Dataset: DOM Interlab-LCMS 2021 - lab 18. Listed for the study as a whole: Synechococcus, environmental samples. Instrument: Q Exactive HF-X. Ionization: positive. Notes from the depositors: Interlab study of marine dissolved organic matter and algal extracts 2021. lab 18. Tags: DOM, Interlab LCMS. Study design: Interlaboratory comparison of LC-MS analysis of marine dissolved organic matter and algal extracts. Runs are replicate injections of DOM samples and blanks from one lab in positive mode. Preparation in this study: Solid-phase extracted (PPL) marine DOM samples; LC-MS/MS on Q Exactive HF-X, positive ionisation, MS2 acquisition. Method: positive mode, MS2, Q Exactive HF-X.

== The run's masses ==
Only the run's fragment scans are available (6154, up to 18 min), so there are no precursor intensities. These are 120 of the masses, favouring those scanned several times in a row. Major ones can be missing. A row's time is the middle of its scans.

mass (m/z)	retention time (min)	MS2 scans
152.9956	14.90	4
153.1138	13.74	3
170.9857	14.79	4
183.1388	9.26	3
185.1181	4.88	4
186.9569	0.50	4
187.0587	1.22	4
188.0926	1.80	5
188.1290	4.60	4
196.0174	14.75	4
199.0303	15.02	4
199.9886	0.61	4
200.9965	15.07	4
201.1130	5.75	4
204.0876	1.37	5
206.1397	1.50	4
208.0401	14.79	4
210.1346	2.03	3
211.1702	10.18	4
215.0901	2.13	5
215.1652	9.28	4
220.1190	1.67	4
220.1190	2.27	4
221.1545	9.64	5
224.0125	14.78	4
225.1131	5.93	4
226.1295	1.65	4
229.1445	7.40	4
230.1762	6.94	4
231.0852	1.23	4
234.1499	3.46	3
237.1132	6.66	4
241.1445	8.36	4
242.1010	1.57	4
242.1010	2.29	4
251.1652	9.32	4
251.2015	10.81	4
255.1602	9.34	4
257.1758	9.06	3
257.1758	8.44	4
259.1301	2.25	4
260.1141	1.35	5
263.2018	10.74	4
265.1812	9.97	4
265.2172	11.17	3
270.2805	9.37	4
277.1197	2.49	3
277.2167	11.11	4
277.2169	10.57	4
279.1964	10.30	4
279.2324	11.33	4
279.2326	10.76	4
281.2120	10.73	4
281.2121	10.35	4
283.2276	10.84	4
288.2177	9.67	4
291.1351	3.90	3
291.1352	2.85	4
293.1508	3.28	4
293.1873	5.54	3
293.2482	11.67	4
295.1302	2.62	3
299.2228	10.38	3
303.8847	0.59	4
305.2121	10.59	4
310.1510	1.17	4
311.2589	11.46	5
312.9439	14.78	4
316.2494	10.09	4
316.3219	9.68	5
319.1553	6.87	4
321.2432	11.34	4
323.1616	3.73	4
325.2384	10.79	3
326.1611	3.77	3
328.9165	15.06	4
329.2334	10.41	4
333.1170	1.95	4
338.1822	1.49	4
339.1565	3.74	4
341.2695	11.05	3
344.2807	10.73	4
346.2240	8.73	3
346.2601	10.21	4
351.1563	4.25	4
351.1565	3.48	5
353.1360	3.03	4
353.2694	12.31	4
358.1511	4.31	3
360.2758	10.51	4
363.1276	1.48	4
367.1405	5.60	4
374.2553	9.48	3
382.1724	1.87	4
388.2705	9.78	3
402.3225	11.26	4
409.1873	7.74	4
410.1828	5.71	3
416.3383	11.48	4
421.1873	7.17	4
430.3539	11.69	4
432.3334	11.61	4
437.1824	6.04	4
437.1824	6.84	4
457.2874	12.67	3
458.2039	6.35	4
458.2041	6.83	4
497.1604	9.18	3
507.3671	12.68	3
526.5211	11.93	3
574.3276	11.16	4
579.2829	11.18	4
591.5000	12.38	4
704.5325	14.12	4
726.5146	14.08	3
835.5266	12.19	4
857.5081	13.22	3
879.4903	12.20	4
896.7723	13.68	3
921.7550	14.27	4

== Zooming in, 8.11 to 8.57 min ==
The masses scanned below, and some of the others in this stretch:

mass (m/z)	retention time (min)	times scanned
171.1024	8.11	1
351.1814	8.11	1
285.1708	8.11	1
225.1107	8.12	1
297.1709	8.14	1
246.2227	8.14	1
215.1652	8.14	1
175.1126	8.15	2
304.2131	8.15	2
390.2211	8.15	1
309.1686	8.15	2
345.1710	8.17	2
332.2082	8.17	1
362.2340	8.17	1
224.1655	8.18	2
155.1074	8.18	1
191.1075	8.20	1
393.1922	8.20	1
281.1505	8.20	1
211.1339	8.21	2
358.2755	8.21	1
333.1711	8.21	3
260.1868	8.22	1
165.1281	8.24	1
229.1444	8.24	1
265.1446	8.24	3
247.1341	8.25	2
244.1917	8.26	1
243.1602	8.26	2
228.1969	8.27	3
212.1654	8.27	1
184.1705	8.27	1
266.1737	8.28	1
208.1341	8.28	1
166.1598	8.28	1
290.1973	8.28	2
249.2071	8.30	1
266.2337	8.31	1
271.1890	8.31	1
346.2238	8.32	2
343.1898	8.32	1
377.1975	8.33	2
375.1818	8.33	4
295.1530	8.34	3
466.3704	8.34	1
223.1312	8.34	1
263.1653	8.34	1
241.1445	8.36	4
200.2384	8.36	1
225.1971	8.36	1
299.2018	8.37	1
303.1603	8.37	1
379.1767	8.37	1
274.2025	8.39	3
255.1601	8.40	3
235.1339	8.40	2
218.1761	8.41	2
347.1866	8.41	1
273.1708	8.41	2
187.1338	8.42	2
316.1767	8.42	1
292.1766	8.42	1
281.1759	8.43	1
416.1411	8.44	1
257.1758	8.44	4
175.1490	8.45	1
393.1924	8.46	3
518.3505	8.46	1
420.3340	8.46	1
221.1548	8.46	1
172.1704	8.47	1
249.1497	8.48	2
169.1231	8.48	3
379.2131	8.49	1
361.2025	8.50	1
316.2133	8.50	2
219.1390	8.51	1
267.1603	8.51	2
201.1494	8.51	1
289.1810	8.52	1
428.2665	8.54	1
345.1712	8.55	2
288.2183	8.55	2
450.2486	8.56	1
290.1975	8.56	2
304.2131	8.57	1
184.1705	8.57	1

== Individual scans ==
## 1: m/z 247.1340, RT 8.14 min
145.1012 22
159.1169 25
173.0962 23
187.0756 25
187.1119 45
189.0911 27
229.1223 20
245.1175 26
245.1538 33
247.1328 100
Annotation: The ion is C15H19O3+.
Fragment ions:
  145.1012: C11H13+
  159.1169: C12H15+ (loss of C3H4O3)
  173.0962: C12H13O+ (loss of C3H6O2)
  187.0756: C12H11O2+ (loss of C3H8O)
  187.1119: C13H15O+ (loss of C2H4O2)
  189.0911: C12H13O2+ (loss of C3H6O)
  229.1223: C15H17O2+ (loss of H2O)
  247.1328: precursor

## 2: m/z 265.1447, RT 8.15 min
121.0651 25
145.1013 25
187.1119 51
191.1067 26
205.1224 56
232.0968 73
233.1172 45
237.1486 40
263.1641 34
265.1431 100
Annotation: The ion is C15H21O4+.
Fragment ions:
  121.0651: C8H9O+
  145.1013: C11H13+
  187.1119: C13H15O+ (loss of C2H6O3)
  191.1067: C12H15O2+ (loss of C3H6O2)
  205.1224: C13H17O2+ (loss of C2H4O2)
  233.1172: C14H17O3+ (loss of CH4O)
  237.1486: C14H21O3+ (loss of CO)
  265.1431: precursor

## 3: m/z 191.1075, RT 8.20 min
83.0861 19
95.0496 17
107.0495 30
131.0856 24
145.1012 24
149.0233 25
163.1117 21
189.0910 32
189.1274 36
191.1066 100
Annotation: The ion is C12H15O2+.
Fragment ions:
  83.0861: C6H11+
  95.0496: C6H7O+ (loss of C6H8O)
  107.0495: C7H7O+ (loss of C5H8O)
  131.0856: C10H11+ (loss of C2H4O2)
  145.1012: C11H13+ (loss of CH2O2)
  163.1117: C11H15O+ (loss of CO)
  191.1066: precursor

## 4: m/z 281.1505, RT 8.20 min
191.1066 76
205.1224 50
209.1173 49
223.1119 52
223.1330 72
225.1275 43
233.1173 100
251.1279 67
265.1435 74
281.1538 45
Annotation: No confident match or formula.

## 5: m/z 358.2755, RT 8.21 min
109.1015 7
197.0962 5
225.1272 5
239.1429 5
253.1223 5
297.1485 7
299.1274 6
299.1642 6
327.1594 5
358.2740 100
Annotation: Ion formula probably C23H36NO2+.

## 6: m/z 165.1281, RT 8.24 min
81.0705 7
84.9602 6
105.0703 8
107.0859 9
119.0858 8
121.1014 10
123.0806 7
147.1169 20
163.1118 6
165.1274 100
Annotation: The ion is C11H17O+. Class: Organooxygen compounds.
Fragment ions:
  81.0705: C6H9+ (loss of C5H8O)
  105.0703: C8H9+ (loss of C3H8O)
  107.0859: C8H11+ (loss of C3H6O)
  119.0858: C9H11+ (loss of C2H6O)
  123.0806: C8H11O+ (loss of C3H6)
  147.1169: C11H15+ (loss of H2O)
  165.1274: precursor

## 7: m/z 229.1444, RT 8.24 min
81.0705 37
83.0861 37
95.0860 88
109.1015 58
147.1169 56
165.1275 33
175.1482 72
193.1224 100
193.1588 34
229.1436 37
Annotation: Probably FA 12:2;O2, C12H20O4, as [M+H]+.
Fragment ions:
  81.0705: C6H9+
  83.0861: C6H11+
  95.0860: C7H11+
  109.1015: C8H13+
  147.1169: C11H15+
  165.1275: C11H17O+ (loss of CH2O2 + H2O)
  193.1224: C12H17O2+ (loss of 2 H2O)
  229.1436: precursor

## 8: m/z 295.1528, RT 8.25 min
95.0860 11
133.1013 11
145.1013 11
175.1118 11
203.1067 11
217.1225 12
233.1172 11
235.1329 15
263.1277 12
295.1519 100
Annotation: Ion C14H24NaO5+, likely [M+Na]+ of C14H24O5; structure open. This ion alone may not settle the call.
Fragment ions:
  95.0860: C7H11+
  133.1013: C10H13+
  145.1013: C11H13+
  175.1118: C12H15O+
  203.1067: C13H15O2+
  217.1225: C14H17O2+
  235.1329: C14H19O3+
  295.1519: precursor

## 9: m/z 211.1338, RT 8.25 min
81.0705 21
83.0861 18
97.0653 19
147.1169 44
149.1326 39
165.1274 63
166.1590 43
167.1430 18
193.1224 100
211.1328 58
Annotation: The ion is C12H19O3+.
Fragment ions:
  81.0705: C6H9+
  83.0861: C6H11+
  97.0653: C6H9O+
  147.1169: C11H15+ (loss of CH2O2 + H2O)
  149.1326: C11H17+ (loss of CH2O3)
  165.1274: C11H17O+ (loss of CH2O2)
  167.1430: C11H19O+ (loss of CO2)
  193.1224: C12H17O2+ (loss of H2O)
  211.1328: precursor

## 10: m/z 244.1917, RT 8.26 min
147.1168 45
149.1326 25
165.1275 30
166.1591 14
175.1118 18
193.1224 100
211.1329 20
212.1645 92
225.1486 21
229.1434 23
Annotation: The ion is C13H26NO3+.
Fragment ions:
  147.1168: C11H15+
  149.1326: C11H17+
  165.1275: C11H17O+
  166.1591: C11H20N+ (loss of C2H6O3)
  212.1645: C12H22NO2+ (loss of CH4O)

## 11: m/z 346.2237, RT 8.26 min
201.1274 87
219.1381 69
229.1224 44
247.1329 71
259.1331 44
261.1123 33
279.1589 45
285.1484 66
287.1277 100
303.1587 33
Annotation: Likely calcium adduct ion: CaC17H38O2S+.

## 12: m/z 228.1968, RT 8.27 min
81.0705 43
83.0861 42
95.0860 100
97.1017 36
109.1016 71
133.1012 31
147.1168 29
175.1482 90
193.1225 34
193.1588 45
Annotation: The ion is C13H26NO2+. This scan alone may not settle the call.
Fragment ions:
  81.0705: C6H9+
  83.0861: C6H11+
  95.0860: C7H11+
  97.1017: C7H13+
  109.1016: C8H13+
  133.1012: C10H13+
  147.1168: C11H15+
  175.1482: C13H19+ (loss of 2 H2O + NH3)
  193.1588: C13H21O+ (loss of H2O + NH3)

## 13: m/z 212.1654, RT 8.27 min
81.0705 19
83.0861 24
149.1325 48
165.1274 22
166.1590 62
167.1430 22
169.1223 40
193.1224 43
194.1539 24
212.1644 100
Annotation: The ion is C12H22NO2+.
Fragment ions:
  81.0705: C6H9+
  83.0861: C6H11+
  149.1325: C11H17+ (loss of CH5NO2)
  165.1274: C11H17O+ (loss of CH5NO)
  166.1590: C11H20N+ (loss of CH2O2)
  167.1430: C11H19O+ (loss of CH3NO)
  169.1223: C10H17O2+ (loss of C2H5N)
  194.1539: C12H20NO+ (loss of H2O)
  212.1644: precursor

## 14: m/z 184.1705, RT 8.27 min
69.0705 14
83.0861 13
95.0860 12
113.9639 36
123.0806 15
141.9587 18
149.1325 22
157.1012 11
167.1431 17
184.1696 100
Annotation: The ion is C11H22NO+.
Fragment ions:
  69.0705: C5H9+
  83.0861: C6H11+
  95.0860: C7H11+ (loss of C4H11NO)
  149.1325: C11H17+ (loss of H2O + NH3)
  167.1431: C11H19O+ (loss of NH3)
  184.1696: precursor

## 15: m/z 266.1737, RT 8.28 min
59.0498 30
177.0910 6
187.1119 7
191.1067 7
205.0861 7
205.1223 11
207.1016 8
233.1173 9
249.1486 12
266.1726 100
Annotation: The ion is C13H25NNaO3+. This ion alone may not settle the call.
Fragment ions:
  59.0498: C3H7O+
  266.1726: precursor

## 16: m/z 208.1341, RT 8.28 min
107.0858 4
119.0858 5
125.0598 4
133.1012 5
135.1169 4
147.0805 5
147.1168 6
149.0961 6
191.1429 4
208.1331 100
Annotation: The ion is C12H18NO2+.
Fragment ions:
  107.0858: C8H11+
  119.0858: C9H11+ (loss of C3H7NO2)
  125.0598: C7H9O2+ (loss of C5H9N)
  133.1012: C10H13+ (loss of C2H5NO2)
  135.1169: C10H15+ (loss of C2H3NO2)
  147.0805: C10H11O+ (loss of C2H7NO)
  147.1168: C11H15+ (loss of CH3NO2)
  149.0961: C10H13O+ (loss of C2H5NO)
  208.1331: precursor

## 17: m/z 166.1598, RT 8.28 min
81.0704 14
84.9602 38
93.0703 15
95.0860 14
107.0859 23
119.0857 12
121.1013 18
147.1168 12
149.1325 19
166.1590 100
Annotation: Ion formula probably C11H20N+.

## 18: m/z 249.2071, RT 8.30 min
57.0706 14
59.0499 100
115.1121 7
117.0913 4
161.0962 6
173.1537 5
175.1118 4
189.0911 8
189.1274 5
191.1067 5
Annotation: Ion C13H29O4+, likely [M+H]+ of C13H28O4; structure open. Class: Organooxygen compounds. This scan alone may not settle the call.
Fragment ions:
  57.0706: C4H9+
  59.0499: C3H7O+
  115.1121: C7H15O+
  117.0913: C6H13O2+
  173.1537: C10H21O2+ (loss of C3H8O2)

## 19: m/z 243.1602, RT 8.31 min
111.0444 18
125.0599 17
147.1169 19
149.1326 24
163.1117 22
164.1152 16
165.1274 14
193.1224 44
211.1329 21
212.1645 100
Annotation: Ion formula probably C13H23O4+.
Fragment ions:
  111.0444: C6H7O2+
  125.0599: C7H9O2+
  147.1169: C11H15+
  149.1326: C11H17+ (loss of C2H6O4)
  163.1117: C11H15O+
  165.1274: C11H17O+ (loss of C2H6O3)
  193.1224: C12H17O2+
  211.1329: C12H19O3+ (loss of CH4O)

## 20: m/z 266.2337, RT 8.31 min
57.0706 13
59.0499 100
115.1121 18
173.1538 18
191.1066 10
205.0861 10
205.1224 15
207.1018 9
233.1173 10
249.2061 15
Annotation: Appears at about the same time as scan 18, and the two masses fit one molecule, C13H28O4, as [M+H]+ there and [M+NH4]+ here. The ion is then C13H32NO4+.
Fragment ions:
  57.0706: C4H9+
  59.0499: C3H7O+
  115.1121: C7H15O+
  173.1538: C10H21O2+
  249.2061: C13H29O4+ (loss of NH3)

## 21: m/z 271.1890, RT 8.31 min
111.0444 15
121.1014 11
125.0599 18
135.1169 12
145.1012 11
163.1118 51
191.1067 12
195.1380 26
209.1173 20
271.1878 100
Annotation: Elutes with scan 18, and together they fit one molecule, C13H28O4, as [M+H]+ there and [M+Na]+ here. The ion is then C13H28NaO4+.

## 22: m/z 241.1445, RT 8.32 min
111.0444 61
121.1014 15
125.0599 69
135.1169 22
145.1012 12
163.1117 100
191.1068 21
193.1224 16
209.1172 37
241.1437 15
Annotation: The ion is C13H21O4+.
Fragment ions:
  111.0444: C6H7O2+
  125.0599: C7H9O2+
  135.1169: C10H15+
  145.1012: C11H13+
  163.1117: C11H15O+ (loss of C2H6O3)
  191.1068: C12H15O2+
  193.1224: C12H17O2+ (loss of CH4O2)
  209.1172: C12H17O3+ (loss of CH4O)
  241.1437: precursor

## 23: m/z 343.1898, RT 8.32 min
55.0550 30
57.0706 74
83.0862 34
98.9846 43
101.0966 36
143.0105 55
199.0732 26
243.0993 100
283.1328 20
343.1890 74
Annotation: Ion C14H32O7P+, likely [M+H]+ of C14H31O7P; structure open. This scan alone may not settle the call.
Possible structures for C14H31O7P [M+H]+ (probability):
  0.27 bis(2-butoxyethyl) 2-hydroxyethyl phosphate, CCCCOCCOP(=O)(OCCO)OCCOCCCC
  0.25 2-butoxyethyl bis(2-ethoxyethyl) phosphate, CCCCOCCOP(=O)(OCCOCC)OCCOCC
  0.48 something else
Fragment ions:
  55.0550: C4H7+
  57.0706: C4H9+
  83.0862: C6H11+
  98.9846: H4O4P+
  101.0966: C6H13O+
  143.0105: C2H8O5P+
  199.0732: C6H16O5P+
  243.0993: C8H20O6P+
  343.1890: precursor

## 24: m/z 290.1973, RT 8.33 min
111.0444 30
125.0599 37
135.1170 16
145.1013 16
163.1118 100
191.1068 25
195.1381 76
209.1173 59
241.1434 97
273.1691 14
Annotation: Comes out with scan 8, and the two masses fit one molecule, C14H24O5, as [M+Na]+ there and [M+NH4]+ here. The ion is then C14H28NO5+.
Fragment ions:
  111.0444: C6H7O2+
  125.0599: C7H9O2+
  135.1170: C10H15+
  145.1013: C11H13+
  163.1118: C11H15O+
  191.1068: C12H15O2+
  195.1381: C12H19O2+
  209.1173: C12H17O3+
  241.1434: C13H21O4+
  273.1691: C14H25O5+ (loss of NH3)

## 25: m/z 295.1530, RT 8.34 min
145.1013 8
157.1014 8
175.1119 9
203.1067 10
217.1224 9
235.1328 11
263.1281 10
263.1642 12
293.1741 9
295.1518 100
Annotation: Ion C14H24NaO5+, likely [M+Na]+ of C14H24O5; structure open. This ion alone may not settle the call.
Fragment ions:
  145.1013: C11H13+
  157.1014: C12H13+
  175.1119: C12H15O+
  203.1067: C13H15O2+
  217.1224: C14H17O2+
  235.1328: C14H19O3+
  295.1518: precursor

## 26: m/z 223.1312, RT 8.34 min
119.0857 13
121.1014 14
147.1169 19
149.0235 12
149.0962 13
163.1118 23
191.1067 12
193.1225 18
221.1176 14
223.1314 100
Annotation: Ion formula probably C11H20NaO3+.
Fragment ions:
  119.0857: C9H11+
  147.1169: C11H15+
  149.0962: C10H13O+
  163.1118: C11H15O+
  223.1314: precursor

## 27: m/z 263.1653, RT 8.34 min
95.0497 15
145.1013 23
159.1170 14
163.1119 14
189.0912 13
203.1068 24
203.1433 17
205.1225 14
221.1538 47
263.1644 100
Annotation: The ion is C16H23O3+.
Fragment ions:
  95.0497: C6H7O+
  145.1013: C11H13+
  159.1170: C12H15+
  163.1119: C11H15O+
  189.0912: C12H13O2+ (loss of C4H10O)
  203.1068: C13H15O2+ (loss of C3H8O)
  203.1433: C14H19O+ (loss of C2H4O2)
  205.1225: C13H17O2+ (loss of C3H6O)
  221.1538: C14H21O2+ (loss of C2H2O)
  263.1644: precursor

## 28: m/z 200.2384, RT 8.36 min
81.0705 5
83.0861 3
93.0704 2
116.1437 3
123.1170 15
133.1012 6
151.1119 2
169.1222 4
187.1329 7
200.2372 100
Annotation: Ion formula probably C13H30N+.

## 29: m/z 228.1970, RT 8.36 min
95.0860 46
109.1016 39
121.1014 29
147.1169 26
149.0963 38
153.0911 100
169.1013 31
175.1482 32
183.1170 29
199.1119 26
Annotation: Ion C13H26NO2+, likely [M+NH4]+ of C13H22O2; structure open.

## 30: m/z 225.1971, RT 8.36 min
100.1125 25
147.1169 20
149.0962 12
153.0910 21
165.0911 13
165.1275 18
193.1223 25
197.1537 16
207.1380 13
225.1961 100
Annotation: Ion formula probably C13H25N2O+.
Fragment ions:
  100.1125: C6H14N+
  147.1169: C11H15+
  165.1275: C11H17O+ (loss of C2H8N2)
  225.1961: precursor

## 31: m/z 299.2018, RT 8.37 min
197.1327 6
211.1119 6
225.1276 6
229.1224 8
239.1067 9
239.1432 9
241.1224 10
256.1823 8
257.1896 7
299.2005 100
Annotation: Ion formula probably C20H27O2+.
Fragment ions:
  197.1327: C15H17+
  211.1119: C15H15O+ (loss of C5H12O)
  225.1276: C16H17O+ (loss of C4H10O)
  229.1224: C15H17O2+ (loss of C5H10)
  239.1432: C17H19O+ (loss of C3H8O)
  241.1224: C16H17O2+ (loss of C4H10)
  256.1823: C18H24O+•
  257.1896: C18H25O+ (loss of C2H2O)
  299.2005: precursor

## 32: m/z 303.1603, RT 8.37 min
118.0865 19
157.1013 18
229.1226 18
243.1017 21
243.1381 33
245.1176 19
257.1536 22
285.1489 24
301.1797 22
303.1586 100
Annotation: The ion is C18H23O4+.
Fragment ions:
  157.1013: C12H13+
  229.1226: C15H17O2+ (loss of C3H6O2)
  243.1017: C15H15O3+ (loss of C3H8O)
  243.1381: C16H19O2+ (loss of C2H4O2)
  245.1176: C15H17O3+ (loss of C3H6O)
  257.1536: C17H21O2+ (loss of CH2O2)
  285.1489: C18H21O3+ (loss of H2O)
  303.1586: precursor

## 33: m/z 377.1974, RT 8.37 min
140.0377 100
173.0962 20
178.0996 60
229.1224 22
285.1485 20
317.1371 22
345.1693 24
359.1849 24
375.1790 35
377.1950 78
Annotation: Ion C21H29O6+, likely [M+H]+ of C21H28O6; structure open.
Fragment ions:
  173.0962: C12H13O+
  178.0996: C11H14O2+•
  229.1224: C15H17O2+
  285.1485: C18H21O3+ (loss of C3H8O3)
  345.1693: C20H25O5+ (loss of CH4O)
  359.1849: C21H27O5+ (loss of H2O)
  377.1950: precursor

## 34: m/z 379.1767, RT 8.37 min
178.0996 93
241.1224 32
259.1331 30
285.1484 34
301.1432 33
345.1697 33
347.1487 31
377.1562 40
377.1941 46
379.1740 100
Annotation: Ion C20H27O7+, likely [M+H]+ of C20H26O7; structure open.
Fragment ions:
  178.0996: C11H14O2+•
  241.1224: C16H17O2+
  259.1331: C16H19O3+
  285.1484: C18H21O3+ (loss of C2H6O4)
  301.1432: C18H21O4+ (loss of C2H6O3)
  347.1487: C19H23O6+ (loss of CH4O)
  379.1740: precursor

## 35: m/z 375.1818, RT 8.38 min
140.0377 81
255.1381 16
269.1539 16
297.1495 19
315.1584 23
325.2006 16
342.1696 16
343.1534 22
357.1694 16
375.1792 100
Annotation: Ion C21H27O6+, likely [M+H]+ of C21H26O6; structure open.
Fragment ions:
  255.1381: C17H19O2+
  269.1539: C18H21O2+
  297.1495: C19H21O3+ (loss of C2H6O3)
  315.1584: C19H23O4+ (loss of C2H4O2)
  343.1534: C20H23O5+ (loss of CH4O)
  357.1694: C21H25O5+ (loss of H2O)
  375.1792: precursor

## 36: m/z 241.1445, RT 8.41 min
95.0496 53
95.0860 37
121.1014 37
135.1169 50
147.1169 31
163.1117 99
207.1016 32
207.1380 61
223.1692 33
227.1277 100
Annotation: Ion formula probably C13H21O4+.
Fragment ions:
  95.0496: C6H7O+
  95.0860: C7H11+
  135.1169: C10H15+
  147.1169: C11H15+ (loss of C2H6O4)
  163.1117: C11H15O+ (loss of C2H6O3)
  207.1016: C12H15O3+
  227.1277: C12H19O4+ (loss of CH2)

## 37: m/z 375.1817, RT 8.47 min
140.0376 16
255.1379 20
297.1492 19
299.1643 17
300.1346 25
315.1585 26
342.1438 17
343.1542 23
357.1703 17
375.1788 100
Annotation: The ion is C21H27O6+. May be an in-source fragment.
Fragment ions:
  255.1379: C17H19O2+
  297.1492: C19H21O3+ (loss of C2H6O3)
  299.1643: C19H23O3+ (loss of C2H4O3)
  300.1346: C18H20O4+•
  315.1585: C19H23O4+ (loss of C2H4O2)
  343.1542: C20H23O5+ (loss of CH4O)
  357.1703: C21H25O5+ (loss of H2O)
  375.1788: precursor

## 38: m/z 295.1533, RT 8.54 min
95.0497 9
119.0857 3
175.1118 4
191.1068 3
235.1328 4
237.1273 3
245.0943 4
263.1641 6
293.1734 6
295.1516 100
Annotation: Ion C14H24NaO5+, likely [M+Na]+ of C14H24O5; structure open. This ion alone may not settle the call.
Fragment ions:
  95.0497: C6H7O+
  119.0857: C9H11+
  175.1118: C12H15O+
  191.1068: C12H15O2+
  235.1328: C14H19O3+
  295.1516: precursor

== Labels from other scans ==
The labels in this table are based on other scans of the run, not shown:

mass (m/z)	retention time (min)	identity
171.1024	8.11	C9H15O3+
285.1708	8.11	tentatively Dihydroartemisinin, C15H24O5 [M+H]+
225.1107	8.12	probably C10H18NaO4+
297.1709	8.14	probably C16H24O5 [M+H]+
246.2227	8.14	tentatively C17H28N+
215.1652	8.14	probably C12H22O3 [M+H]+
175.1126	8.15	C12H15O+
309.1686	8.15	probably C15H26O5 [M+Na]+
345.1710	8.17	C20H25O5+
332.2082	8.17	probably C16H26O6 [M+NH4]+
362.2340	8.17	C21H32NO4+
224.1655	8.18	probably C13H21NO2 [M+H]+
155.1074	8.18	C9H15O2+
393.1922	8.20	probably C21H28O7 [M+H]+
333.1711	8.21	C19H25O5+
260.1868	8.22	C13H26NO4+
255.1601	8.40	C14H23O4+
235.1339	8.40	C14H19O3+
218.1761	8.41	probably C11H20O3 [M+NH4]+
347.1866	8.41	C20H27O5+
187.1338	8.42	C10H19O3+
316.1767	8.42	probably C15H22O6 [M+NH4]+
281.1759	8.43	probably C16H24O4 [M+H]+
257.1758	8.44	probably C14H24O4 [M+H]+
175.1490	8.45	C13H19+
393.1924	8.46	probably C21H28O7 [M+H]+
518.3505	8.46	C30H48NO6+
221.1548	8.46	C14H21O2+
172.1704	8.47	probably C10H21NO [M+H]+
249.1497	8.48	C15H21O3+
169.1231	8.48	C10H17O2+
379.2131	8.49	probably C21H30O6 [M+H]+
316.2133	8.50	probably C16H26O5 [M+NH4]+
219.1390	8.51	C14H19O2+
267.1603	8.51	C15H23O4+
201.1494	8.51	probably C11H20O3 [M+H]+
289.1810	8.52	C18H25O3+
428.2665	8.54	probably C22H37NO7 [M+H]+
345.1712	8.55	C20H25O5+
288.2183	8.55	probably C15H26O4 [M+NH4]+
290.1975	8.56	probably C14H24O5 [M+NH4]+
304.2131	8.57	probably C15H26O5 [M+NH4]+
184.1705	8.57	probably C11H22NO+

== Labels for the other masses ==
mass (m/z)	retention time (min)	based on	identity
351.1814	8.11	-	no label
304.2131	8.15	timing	probably [M+NH4]+ of the molecule that gives 309.1686 (C15H26O5)
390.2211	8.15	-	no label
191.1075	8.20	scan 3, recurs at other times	C12H15O2+ (perhaps background, or a peak's tail)
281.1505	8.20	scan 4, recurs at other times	no label (perhaps background, or a peak's tail)
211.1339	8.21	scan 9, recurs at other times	C12H19O3+ (perhaps background, or a peak's tail)
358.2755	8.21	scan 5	tentatively C23H36NO2+
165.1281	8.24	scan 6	C11H17O+
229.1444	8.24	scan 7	likely FA 12:2;O2, C12H20O4 [M+H]+
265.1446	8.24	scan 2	C15H21O4+
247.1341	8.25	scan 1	C15H19O3+
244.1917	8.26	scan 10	C13H26NO3+
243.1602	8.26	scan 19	tentatively C13H23O4+
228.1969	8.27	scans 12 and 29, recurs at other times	probably C13H22O2 [M+NH4]+ (perhaps background, or a peak's tail)
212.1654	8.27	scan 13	C12H22NO2+
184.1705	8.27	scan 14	C11H22NO+
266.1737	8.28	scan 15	probably C13H25NNaO3+
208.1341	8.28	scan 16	C12H18NO2+
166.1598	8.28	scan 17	tentatively C11H20N+
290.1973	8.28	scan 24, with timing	probably [M+NH4]+ of the molecule that gives 295.1530 (C14H24O5)
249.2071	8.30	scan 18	probably C13H28O4 [M+H]+
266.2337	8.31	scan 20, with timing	probably [M+NH4]+ of the molecule that gives 249.2071 (C13H28O4)
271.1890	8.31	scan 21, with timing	probably [M+Na]+ of the molecule that gives 249.2071 (C13H28O4)
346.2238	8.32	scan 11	probably a calcium adduct ion
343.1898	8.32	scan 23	probably C14H31O7P [M+H]+
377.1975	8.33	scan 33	probably C21H28O6 [M+H]+
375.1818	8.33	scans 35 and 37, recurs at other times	probably C21H26O6 [M+H]+ (perhaps background, or a peak's tail)
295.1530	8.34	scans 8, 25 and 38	probably C14H24O5 [M+Na]+
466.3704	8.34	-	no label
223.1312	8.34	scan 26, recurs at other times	tentatively C11H20NaO3+ (perhaps background, or a peak's tail)
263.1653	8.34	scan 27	C16H23O3+
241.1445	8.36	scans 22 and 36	C13H21O4+
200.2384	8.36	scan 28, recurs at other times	tentatively C13H30N+ (perhaps background, or a peak's tail)
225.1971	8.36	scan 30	tentatively C13H25N2O+
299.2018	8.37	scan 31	tentatively C20H27O2+
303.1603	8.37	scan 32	C18H23O4+
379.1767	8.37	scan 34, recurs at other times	probably C20H26O7 [M+H]+ (perhaps background, or a peak's tail)
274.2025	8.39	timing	probably [M+NH4]+ of the molecule that gives 257.1758 (C14H24O4)
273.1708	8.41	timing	probably [M+H]+ of the molecule that gives 295.1530 (C14H24O5)
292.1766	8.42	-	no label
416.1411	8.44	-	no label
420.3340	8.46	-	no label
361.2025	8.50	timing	probably [M+H-H2O]+ of the molecule that gives 379.2131 (C21H30O6)
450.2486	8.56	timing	probably [M+Na]+ of the molecule that gives 428.2665 (C22H37NO7)

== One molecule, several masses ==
- At 8.15 min, 2 masses probably come from one molecule, C15H26O5: 309.1686 [M+Na]+ and 304.2131 [M+NH4]+.
- At 8.30 min, 3 masses probably come from one molecule, C13H28O4: 249.2071 [M+H]+, 271.1890 [M+Na]+ and 266.2337 [M+NH4]+.
- At 8.34 min, 3 masses probably come from one molecule, C14H24O5: 295.1530 [M+Na]+, 273.1708 [M+H]+ and 290.1973 [M+NH4]+.
- At 8.44 min, 2 masses probably come from one molecule, C14H24O4: 257.1758 [M+H]+ and 274.2025 [M+NH4]+.
- At 8.49 min, 2 masses probably come from one molecule, C21H30O6: 379.2131 [M+H]+ and 361.2025 [M+H-H2O]+.
- At 8.54 min, 2 masses probably come from one molecule, C22H37NO7: 428.2665 [M+H]+ and 450.2486 [M+Na]+.